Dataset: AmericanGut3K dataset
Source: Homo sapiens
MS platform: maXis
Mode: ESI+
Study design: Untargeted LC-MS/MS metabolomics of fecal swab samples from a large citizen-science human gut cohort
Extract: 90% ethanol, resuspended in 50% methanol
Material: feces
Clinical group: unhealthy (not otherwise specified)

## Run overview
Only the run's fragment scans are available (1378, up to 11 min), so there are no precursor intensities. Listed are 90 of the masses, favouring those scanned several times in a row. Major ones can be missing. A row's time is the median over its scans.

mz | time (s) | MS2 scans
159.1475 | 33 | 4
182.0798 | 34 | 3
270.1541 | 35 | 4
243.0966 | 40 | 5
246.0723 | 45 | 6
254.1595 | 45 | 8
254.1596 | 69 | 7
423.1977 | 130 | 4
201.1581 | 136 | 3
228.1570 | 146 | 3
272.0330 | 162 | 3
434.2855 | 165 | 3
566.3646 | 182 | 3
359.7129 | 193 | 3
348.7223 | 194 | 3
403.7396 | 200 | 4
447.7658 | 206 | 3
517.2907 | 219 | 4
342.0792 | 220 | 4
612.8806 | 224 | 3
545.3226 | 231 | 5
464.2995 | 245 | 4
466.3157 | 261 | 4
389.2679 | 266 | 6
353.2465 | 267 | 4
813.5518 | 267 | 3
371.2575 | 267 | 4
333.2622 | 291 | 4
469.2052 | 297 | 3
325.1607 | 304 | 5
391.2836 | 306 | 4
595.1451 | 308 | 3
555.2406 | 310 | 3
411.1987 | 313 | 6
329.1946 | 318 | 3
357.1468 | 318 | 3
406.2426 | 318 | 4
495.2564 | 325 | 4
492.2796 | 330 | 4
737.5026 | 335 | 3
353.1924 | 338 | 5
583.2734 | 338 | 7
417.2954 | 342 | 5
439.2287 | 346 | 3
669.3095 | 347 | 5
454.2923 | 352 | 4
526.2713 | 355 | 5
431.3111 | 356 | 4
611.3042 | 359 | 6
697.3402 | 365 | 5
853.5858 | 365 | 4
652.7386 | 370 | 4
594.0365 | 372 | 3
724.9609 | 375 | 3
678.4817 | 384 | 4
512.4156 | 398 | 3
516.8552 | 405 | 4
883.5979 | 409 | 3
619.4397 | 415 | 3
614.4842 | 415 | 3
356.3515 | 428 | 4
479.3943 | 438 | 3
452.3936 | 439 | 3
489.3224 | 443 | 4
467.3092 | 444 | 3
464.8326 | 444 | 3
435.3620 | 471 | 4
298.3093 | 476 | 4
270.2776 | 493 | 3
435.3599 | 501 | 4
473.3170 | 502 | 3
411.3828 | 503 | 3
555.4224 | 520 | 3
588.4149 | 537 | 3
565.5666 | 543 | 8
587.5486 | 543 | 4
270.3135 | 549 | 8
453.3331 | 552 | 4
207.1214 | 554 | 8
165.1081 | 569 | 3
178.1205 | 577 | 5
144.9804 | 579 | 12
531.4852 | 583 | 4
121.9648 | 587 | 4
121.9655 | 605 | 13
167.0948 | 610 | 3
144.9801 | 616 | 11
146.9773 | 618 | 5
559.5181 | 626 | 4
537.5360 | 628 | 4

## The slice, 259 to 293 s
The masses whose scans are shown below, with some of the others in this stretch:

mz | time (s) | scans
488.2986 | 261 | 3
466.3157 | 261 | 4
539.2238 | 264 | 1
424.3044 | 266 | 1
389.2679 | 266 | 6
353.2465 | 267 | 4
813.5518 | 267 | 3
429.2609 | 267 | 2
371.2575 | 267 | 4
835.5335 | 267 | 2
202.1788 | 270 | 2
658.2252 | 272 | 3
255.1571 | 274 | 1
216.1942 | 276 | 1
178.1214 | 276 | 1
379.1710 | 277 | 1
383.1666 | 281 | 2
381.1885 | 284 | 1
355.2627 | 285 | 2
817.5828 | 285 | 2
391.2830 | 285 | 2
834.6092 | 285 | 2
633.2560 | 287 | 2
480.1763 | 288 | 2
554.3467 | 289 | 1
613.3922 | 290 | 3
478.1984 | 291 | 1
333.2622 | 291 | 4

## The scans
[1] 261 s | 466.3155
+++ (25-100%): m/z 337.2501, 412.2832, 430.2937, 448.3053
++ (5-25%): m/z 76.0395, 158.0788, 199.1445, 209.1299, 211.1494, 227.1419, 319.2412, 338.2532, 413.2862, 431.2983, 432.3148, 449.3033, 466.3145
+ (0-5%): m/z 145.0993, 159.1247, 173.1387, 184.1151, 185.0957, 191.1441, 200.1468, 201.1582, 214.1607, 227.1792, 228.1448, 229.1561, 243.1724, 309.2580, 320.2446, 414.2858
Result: [M+H]+ of glycocholic acid (C26H43NO6); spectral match. CC(CCC(=O)NCC(=O)O)C1CCC2C3C(O)CC4CC(O)CCC4(C)C3CC(O)C12C.
Annotated peaks:
227.1419 C16H19O+
227.1792 C17H23+
243.1724 C17H23O+
319.2412 C24H31+
337.2501 C24H33O+
412.2832 C26H38NO3+ (3 H2O lost)
430.2937 C26H40NO4+ (2 H2O lost)
448.3053 C26H42NO5+ (H2O lost)
466.3145 C26H44NO6+ (precursor)

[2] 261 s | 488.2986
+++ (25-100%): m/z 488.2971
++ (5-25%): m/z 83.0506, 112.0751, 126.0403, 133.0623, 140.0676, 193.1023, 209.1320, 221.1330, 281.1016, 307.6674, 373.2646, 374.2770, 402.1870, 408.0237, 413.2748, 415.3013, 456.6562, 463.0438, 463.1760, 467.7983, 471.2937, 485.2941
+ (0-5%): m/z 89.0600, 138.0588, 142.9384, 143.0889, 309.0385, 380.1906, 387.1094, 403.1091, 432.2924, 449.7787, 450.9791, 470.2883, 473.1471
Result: Appears at about the same time as scan 1, and the two masses fit one molecule, C26H43NO6, as [M+H]+ there and [M+Na]+ here. So this ion is probably C26H43NNaO6+.

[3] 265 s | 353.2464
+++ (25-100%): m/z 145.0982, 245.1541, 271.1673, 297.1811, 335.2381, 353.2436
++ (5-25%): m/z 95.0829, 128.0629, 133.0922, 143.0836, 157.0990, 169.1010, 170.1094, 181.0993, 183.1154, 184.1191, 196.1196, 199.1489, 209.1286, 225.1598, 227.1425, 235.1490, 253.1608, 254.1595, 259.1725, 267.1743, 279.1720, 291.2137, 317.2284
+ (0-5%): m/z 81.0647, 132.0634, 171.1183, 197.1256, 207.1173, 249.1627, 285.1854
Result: Tentative formulas, best first: C24H33O2+, score 0.91. If C24H33O2+: fragments: 335.2381 C24H31O+, 285.1854 C19H25O2+, 279.1720 C20H23O+, 271.1673 C18H23O2+, 267.1743 C19H23O+, 249.1627 C19H21+, 245.1541 C16H21O2+, 235.1490 C18H19+, 227.1425 C16H19O+, 207.1173 C16H15+, 199.1489 C15H19+, 183.1154 C14H15+, 169.1010 C13H13+. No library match.

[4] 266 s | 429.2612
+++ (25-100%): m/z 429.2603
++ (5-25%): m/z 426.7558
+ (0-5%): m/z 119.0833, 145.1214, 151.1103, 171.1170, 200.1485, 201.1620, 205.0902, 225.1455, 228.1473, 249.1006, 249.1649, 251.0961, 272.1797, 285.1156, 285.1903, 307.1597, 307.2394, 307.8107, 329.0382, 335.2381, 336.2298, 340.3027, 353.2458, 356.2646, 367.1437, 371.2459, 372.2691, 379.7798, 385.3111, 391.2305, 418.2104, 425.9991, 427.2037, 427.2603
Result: Best ion formula, uncertain: C24H38NaO5+. A better scan would help confirm this.

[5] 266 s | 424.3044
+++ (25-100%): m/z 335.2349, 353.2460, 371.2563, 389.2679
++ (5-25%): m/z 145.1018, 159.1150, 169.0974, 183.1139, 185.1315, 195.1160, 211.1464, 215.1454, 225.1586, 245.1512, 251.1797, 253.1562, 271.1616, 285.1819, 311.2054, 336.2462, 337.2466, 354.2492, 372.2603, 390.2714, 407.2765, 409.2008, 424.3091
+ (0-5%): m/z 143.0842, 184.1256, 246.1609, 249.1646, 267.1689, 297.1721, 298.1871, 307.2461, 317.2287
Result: Tentatively 7-Ketodeoxycholic acid, CC(CCC(=O)O)C1CCC2C3C(=O)CC4CC(O)CCC4(C)C3CC(O)C12C (C24H38O5, [M+NH4]+). (p = 0.64).
Annotated peaks:
143.0842 C11H11+
145.1018 C11H13+
185.1315 C14H17+
195.1160 C15H15+
211.1464 C16H19+
307.2461 C16H35O5+
335.2349 C24H31O+
336.2462 C24H32O+•
353.2460 C24H33O2+
371.2563 C24H35O3+ (2 H2O + NH3 lost)
389.2679 C24H37O4+ (H2O + NH3 lost)
407.2765 C24H39O5+ (NH3 lost)
424.3091 C24H42NO5+ (precursor)
Structure candidates for C24H38O5 [M+NH4]+, most likely first:
7-Ketodeoxycholic acid, CC(CCC(=O)O)C1CCC2C3C(=O)CC4CC(O)CCC4(C)C3CC(O)C12C (0.64)
something else (0.36)

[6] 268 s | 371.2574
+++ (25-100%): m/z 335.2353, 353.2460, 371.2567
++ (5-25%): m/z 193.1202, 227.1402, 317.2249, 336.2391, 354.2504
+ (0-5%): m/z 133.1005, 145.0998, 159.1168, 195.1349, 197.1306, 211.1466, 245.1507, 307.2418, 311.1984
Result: Appears at about the same time as scan 5, and the two masses fit one molecule, C24H38O5, as [M+NH4]+ there and [M+H-2H2O]+ here. The ion is then C24H35O3+.
Annotated peaks:
133.1005 C10H13+
211.1466 C16H19+
311.1984 C21H27O2+ (C3H8O lost)
317.2249 C24H29+ (3 H2O lost)
335.2353 C24H31O+ (2 H2O lost)
353.2460 C24H33O2+ (H2O lost)
371.2567 C24H35O3+ (precursor)
Structure candidates for C24H38O5 [M+H-2H2O]+, most likely first:
CC(CCC(=O)O)C1CCC2C3C(=CC(O)C12C)C1(C)CCC(O)CC1CC3O (0.12)
CC(CCC(=O)O)C1CCC2C3C(=O)C(O)C4CC(O)CCC4(C)C3CCC12C (0.10)
CC(CCC(=O)O)C1CCC2C3C(O)C=C4CC(O)CCC4(C)C3C(O)CC12C (0.03)
something else (0.75)

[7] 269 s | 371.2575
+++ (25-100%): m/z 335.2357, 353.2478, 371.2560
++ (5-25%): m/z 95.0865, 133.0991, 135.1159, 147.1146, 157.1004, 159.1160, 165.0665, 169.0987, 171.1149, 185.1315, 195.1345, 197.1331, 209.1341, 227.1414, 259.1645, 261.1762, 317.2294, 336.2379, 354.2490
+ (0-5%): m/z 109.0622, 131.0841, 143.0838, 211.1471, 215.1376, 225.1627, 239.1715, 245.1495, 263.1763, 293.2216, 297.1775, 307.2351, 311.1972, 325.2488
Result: Elutes with scan 5, and the two masses fit one molecule, C24H38O5, as [M+NH4]+ there and [M+H-2H2O]+ here. The ion is then C24H35O3+.
Annotated peaks:
135.1159 C10H15+
157.1004 C12H13+
159.1160 C12H15+
185.1315 C14H17+
197.1331 C15H17+
211.1471 C16H19+
225.1627 C17H21+
227.1414 C16H19O+
335.2357 C24H31O+ (2 H2O lost)
353.2478 C24H33O2+ (H2O lost)
371.2560 C24H35O3+ (precursor)

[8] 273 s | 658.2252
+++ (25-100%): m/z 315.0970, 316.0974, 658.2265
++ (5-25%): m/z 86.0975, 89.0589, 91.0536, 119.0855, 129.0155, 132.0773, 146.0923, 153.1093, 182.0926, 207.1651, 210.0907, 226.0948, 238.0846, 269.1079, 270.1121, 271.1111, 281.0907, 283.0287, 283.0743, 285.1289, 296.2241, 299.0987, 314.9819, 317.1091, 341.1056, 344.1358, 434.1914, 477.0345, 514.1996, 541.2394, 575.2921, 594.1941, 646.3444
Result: Fragments with one fitting formula: 119.0855 C9H11+, 91.0536 C7H7+, 89.0589 C4H9O2+. Commonly read as 91.0536 (benzyl or tropylium), though other structures fit. No formula scored well. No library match.

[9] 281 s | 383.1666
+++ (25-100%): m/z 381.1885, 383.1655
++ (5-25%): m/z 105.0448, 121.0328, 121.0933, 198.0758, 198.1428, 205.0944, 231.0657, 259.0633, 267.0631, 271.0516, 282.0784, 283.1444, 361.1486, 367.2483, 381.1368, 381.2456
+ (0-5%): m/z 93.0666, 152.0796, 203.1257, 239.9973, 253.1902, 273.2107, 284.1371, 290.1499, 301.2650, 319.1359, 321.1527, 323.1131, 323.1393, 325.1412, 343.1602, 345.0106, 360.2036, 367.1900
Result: Best ion formula, uncertain: C17H28NaO8+. A better scan would help confirm this.

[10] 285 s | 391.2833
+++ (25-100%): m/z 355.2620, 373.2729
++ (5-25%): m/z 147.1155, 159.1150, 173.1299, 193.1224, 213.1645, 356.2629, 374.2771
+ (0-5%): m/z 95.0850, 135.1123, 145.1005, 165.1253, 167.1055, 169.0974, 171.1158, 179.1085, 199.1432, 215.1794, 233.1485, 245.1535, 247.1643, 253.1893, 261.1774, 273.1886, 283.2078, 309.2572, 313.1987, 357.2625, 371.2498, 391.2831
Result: [M+H-H2O]+ of C24H40O5; probably cholic acid, CC(CCC(=O)O)C1CCC2C3C(O)CC4CC(O)CCC4(C)C3CC(O)C12C or a near isomer. (p = 0.74).
Annotated peaks:
145.1005 C11H13+
147.1155 C11H15+
171.1158 C13H15+
193.1224 C12H17O2+
213.1645 C16H21+
245.1535 C16H21O2+
355.2620 C24H35O2+ (2 H2O lost)
373.2729 C24H37O3+ (H2O lost)
391.2831 C24H39O4+ (precursor)
Structure candidates, most likely first:
cholic acid, CC(CCC(=O)O)C1CCC2C3C(O)CC4CC(O)CCC4(C)C3CC(O)C12C as [M+H-H2O]+ (0.35)
CC(CCC(=O)O)C1CCC2C3CCC4CC(O)CCC4(C)C34OC4CC12C as [M+H]+ (0.04)
3beta-Hydroxy-11-oxo-5beta-cholan-24-oic Acid, CC(CCC(=O)O)C1CCC2C3CCC4CC(O)CCC4(C)C3C(=O)CC12C as [M+H]+ (0.04)
CC(CCC(=O)O)C1CCC2C3C(O)CC4CC(O)CCC4(C)C3C(O)CC12C as [M+H-H2O]+ (0.04)
3alpha,12alpha,15alpha-Trihydroxy-5beta-cholan-24-oic Acid, CC(CCC(=O)O)C1CC(O)C2C3CCC4CC(O)CCC4(C)C3CC(O)C12C as [M+H-H2O]+ (0.04)
something else (0.49)

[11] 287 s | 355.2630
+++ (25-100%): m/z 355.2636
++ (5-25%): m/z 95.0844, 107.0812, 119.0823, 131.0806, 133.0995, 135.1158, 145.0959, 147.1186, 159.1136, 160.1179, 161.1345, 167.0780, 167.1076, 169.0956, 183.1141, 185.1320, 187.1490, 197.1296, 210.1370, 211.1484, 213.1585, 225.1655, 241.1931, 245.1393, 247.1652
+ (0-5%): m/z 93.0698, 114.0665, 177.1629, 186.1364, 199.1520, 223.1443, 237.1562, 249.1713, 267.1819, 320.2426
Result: Ion formula C24H35O2+; adduct and structure open.

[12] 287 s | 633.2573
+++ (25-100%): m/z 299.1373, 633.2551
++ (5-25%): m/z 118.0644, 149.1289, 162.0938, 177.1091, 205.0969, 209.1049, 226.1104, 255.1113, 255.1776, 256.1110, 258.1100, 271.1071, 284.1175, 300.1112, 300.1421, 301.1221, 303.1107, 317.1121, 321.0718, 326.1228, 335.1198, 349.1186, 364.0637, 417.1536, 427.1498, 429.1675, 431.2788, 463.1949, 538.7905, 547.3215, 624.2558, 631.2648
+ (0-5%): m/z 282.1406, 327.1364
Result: Best ion formula, uncertain: C33H37N4O9+. The call may need more than this one scan. (p = 0.57).
Annotated peaks:
118.0644 C8H8N+
149.1289 C6H17N2O2+
205.0969 C11H13N2O2+
209.1049 C11H15NO3+•
226.1104 C14H14N2O+•
255.1113 C15H15N2O2+
256.1110 C19H14N+
271.1071 C15H15N2O3+
284.1175 C19H14N3+
299.1373 C17H19N2O3+
300.1112 C19H14N3O+
303.1107 C19H15N2O2+
317.1121 C16H17N2O5+
321.0718 C14H13N2O7+
326.1228 C15H20NO7+
327.1364 C23H19O2+
335.1198 C11H19N4O8+
349.1186 C20H17N2O4+
427.1498 C22H23N2O7+
633.2551 C33H37N4O9+ (precursor)

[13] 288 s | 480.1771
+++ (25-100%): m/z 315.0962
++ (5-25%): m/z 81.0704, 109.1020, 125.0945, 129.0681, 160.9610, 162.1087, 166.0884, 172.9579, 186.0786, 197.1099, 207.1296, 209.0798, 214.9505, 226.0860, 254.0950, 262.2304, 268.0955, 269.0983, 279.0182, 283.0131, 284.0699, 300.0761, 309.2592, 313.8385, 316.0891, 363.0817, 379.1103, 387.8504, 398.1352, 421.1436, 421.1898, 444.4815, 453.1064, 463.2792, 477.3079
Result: Best ion formula, uncertain: C25H26N3O7+. (p = 0.55).
Annotated peaks:
81.0704 C6H9+
109.1020 C8H13+
209.0798 C11H13O4+
226.0860 C14H12NO2+
254.0950 C19H12N+
268.0955 C16H14NO3+
284.0699 C19H10NO2+
300.0761 C18H10N3O2+
315.0962 C16H15N2O5+
Structure candidates for C25H25N3O7 [M+H]+, most likely first:
COC(=O)C1=C(C)NC(C)=C(C(=O)NC(Cc2ccccc2)C(=O)O)C1c1cccc([N+](=O)[O-])c1 (in silico) (0.09)
CCOC(=O)c1ccccc1NC(=O)C1=C(C)N=C(C)C(C(=O)OC)C1c1cccc([N+](=O)[O-])c1 (0.04)
something else (0.87)

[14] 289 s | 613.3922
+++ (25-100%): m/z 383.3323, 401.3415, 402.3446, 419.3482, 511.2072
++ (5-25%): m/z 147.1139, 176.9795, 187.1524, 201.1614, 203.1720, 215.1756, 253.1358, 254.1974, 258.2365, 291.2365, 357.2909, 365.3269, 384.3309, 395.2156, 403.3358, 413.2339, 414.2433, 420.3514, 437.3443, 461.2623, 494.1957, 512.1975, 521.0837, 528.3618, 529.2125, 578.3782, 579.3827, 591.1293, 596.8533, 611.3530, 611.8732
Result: Best ion formula, uncertain: C33H57O10+.

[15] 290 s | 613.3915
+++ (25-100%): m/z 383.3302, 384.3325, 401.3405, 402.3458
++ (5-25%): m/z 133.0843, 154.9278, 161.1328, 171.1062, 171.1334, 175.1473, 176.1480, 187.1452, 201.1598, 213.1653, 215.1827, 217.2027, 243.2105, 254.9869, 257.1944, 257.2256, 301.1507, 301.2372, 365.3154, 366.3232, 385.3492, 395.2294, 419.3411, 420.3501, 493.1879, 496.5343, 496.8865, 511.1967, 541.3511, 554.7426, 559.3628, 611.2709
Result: Best ion formula, uncertain: C33H57O10+. (p = 0.64).
Annotated peaks:
161.1328 C12H17+
175.1473 C13H19+
243.2105 C18H27+
257.2256 C19H29+
301.2372 C17H33O4+
383.3302 C27H43O+
401.3405 C27H45O2+
541.3511 C33H49O6+
559.3628 C33H51O7+ (3 H2O lost)
Structure candidates for C33H56O10 [M+H]+, most likely first:
cholestane-3,7,12,25-tetrol-3-glucuronide, CC(CCCC(C)(C)O)C1CCC2C3C(O)CC4CC(OC5OC(C(=O)O)C(O)C(O)C5O)CCC4(C)C3CC(O)C12C (0.22)
something else (0.78)

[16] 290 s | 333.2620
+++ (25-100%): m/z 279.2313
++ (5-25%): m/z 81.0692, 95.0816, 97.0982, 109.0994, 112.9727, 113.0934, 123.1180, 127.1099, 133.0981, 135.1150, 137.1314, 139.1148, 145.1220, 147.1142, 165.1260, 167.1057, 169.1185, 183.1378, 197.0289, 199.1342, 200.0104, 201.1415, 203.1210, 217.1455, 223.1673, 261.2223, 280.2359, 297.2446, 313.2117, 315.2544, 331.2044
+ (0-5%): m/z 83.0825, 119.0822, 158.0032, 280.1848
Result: Ion formula C18H37O5+; adduct and structure open. A better scan would help confirm this. (p = 0.96).
Annotated peaks:
81.0692 C6H9+
137.1314 C10H17+
145.1220 C8H17O2+
165.1260 C11H17O+
167.1057 C10H15O2+
183.1378 C11H19O2+
261.2223 C18H29O+
279.2313 C18H31O2+ (3 H2O lost)
315.2544 C18H35O4+ (H2O lost)
Structure candidates for C18H36O5 [M+H]+, most likely first:
Isophloionolic acid, O=C(O)CCCCCCCC(O)C(O)CCCCCCCCO (0.07)
9,10,12-trihydroxyoctadecanoic acid, CCCCCCC(O)CC(O)C(O)CCCCCCCC(=O)O (0.04)
9,10,13-trihydroxystearic acid, CCCCCC(O)CCC(O)C(O)CCCCCCCC(=O)O (0.04)
something else (0.85)

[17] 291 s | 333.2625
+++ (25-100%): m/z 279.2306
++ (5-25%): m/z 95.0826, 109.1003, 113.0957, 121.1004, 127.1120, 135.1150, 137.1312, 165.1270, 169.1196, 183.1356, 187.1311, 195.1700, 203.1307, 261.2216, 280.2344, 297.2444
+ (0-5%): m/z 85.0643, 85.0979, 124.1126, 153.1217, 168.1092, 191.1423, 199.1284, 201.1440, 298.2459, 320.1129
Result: Ion formula C18H37O5+; adduct and structure open. A better scan would help confirm this. (p = 0.93).
Annotated peaks:
85.0643 C5H9O+
109.1003 C8H13+
113.0957 C7H13O+
121.1004 C9H13+
127.1120 C8H15O+
137.1312 C10H17+
165.1270 C11H17O+
261.2216 C18H29O+
279.2306 C18H31O2+ (3 H2O lost)
Structure candidates for C18H36O5 [M+H]+, most likely first:
Isophloionolic acid, O=C(O)CCCCCCCC(O)C(O)CCCCCCCCO (0.11)
9,10,13-trihydroxystearic acid, CCCCCC(O)CCC(O)C(O)CCCCCCCC(=O)O (0.05)
9,10,12-trihydroxyoctadecanoic acid, CCCCCCC(O)CC(O)C(O)CCCCCCCC(=O)O (0.03)
something else (0.81)

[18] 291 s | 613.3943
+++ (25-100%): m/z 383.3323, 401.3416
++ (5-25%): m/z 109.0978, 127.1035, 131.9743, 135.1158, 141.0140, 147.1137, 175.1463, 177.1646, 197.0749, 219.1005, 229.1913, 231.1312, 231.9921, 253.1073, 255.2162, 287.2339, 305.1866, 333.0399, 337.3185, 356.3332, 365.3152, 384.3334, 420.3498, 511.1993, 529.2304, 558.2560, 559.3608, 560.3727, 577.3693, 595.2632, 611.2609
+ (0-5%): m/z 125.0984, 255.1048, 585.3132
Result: Likely formula C33H56O10 ([M+H]+, ion C33H57O10+). (p = 0.75).
Annotated peaks:
135.1158 C10H15+
219.1005 C13H15O3+
253.1073 C13H17O5+
383.3323 C27H43O+
401.3416 C27H45O2+
559.3608 C33H51O7+ (3 H2O lost)
577.3693 C33H53O8+ (2 H2O lost)
Structure candidates for C33H56O10 [M+H]+, most likely first:
cholestane-3,7,12,25-tetrol-3-glucuronide, CC(CCCC(C)(C)O)C1CCC2C3C(O)CC4CC(OC5OC(C(=O)O)C(O)C(O)C5O)CCC4(C)C3CC(O)C12C (0.19)
something else (0.81)

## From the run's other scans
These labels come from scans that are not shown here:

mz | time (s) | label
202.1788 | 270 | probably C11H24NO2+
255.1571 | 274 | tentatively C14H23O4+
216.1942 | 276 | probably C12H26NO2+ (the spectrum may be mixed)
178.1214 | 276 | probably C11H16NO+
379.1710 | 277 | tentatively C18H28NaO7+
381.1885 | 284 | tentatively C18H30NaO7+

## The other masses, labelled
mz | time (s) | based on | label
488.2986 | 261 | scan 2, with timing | probably [M+Na]+ of the molecule that gives 466.3157 (putatively glycocholic acid)
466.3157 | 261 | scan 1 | putatively glycocholic acid, C26H43NO6 [M+H]+
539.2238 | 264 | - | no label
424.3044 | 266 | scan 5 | tentatively 7-Ketodeoxycholic acid, C24H38O5 [M+NH4]+
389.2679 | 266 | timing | probably [M+H-H2O]+ of the molecule that gives 424.3044 (tentatively 7-Ketodeoxycholic acid)
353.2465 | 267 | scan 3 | no label
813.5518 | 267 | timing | probably [2M+H]+ of the molecule that gives 424.3044 (tentatively 7-Ketodeoxycholic acid)
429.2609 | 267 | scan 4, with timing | probably [M+Na]+ of the molecule that gives 424.3044 (tentatively 7-Ketodeoxycholic acid)
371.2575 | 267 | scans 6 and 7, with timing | probably [M+H-2H2O]+ of the molecule that gives 424.3044 (tentatively 7-Ketodeoxycholic acid)
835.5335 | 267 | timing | probably [2M+Na]+ of the molecule that gives 424.3044 (tentatively 7-Ketodeoxycholic acid)
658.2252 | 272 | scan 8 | no label
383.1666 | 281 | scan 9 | tentatively C17H28NaO8+
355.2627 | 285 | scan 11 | probably C24H35O2+
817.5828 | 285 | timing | probably [2M+H]+ of the molecule that gives 391.2830 (likely cholic acid or an isomer)
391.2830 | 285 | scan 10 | likely cholic acid or an isomer, C24H40O5 [M+H-H2O]+
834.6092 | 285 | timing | probably [2M+NH4]+ of the molecule that gives 391.2830 (likely cholic acid or an isomer)
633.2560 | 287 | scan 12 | tentatively C33H37N4O9+
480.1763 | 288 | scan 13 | tentatively C25H26N3O7+
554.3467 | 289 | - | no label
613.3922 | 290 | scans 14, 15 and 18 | probably C33H56O10 [M+H]+
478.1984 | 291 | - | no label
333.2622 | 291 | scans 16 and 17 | probably C18H37O5+

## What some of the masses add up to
- At 261 s, 2 masses probably come from one molecule, putatively glycocholic acid (C26H43NO6): 466.3157 [M+H]+ and 488.2986 [M+Na]+.
- At 266 s, 6 masses probably come from one molecule, tentatively 7-Ketodeoxycholic acid (C24H38O5): 424.3044 [M+NH4]+, 429.2609 [M+Na]+, 389.2679 [M+H-H2O]+, 371.2575 [M+H-2H2O]+, 813.5518 [2M+H]+ and 835.5335 [2M+Na]+.
- At 285 s, 3 masses probably come from one molecule, likely cholic acid or an isomer (C24H40O5): 391.2830 [M+H-H2O]+, 817.5828 [2M+H]+ and 834.6092 [2M+NH4]+.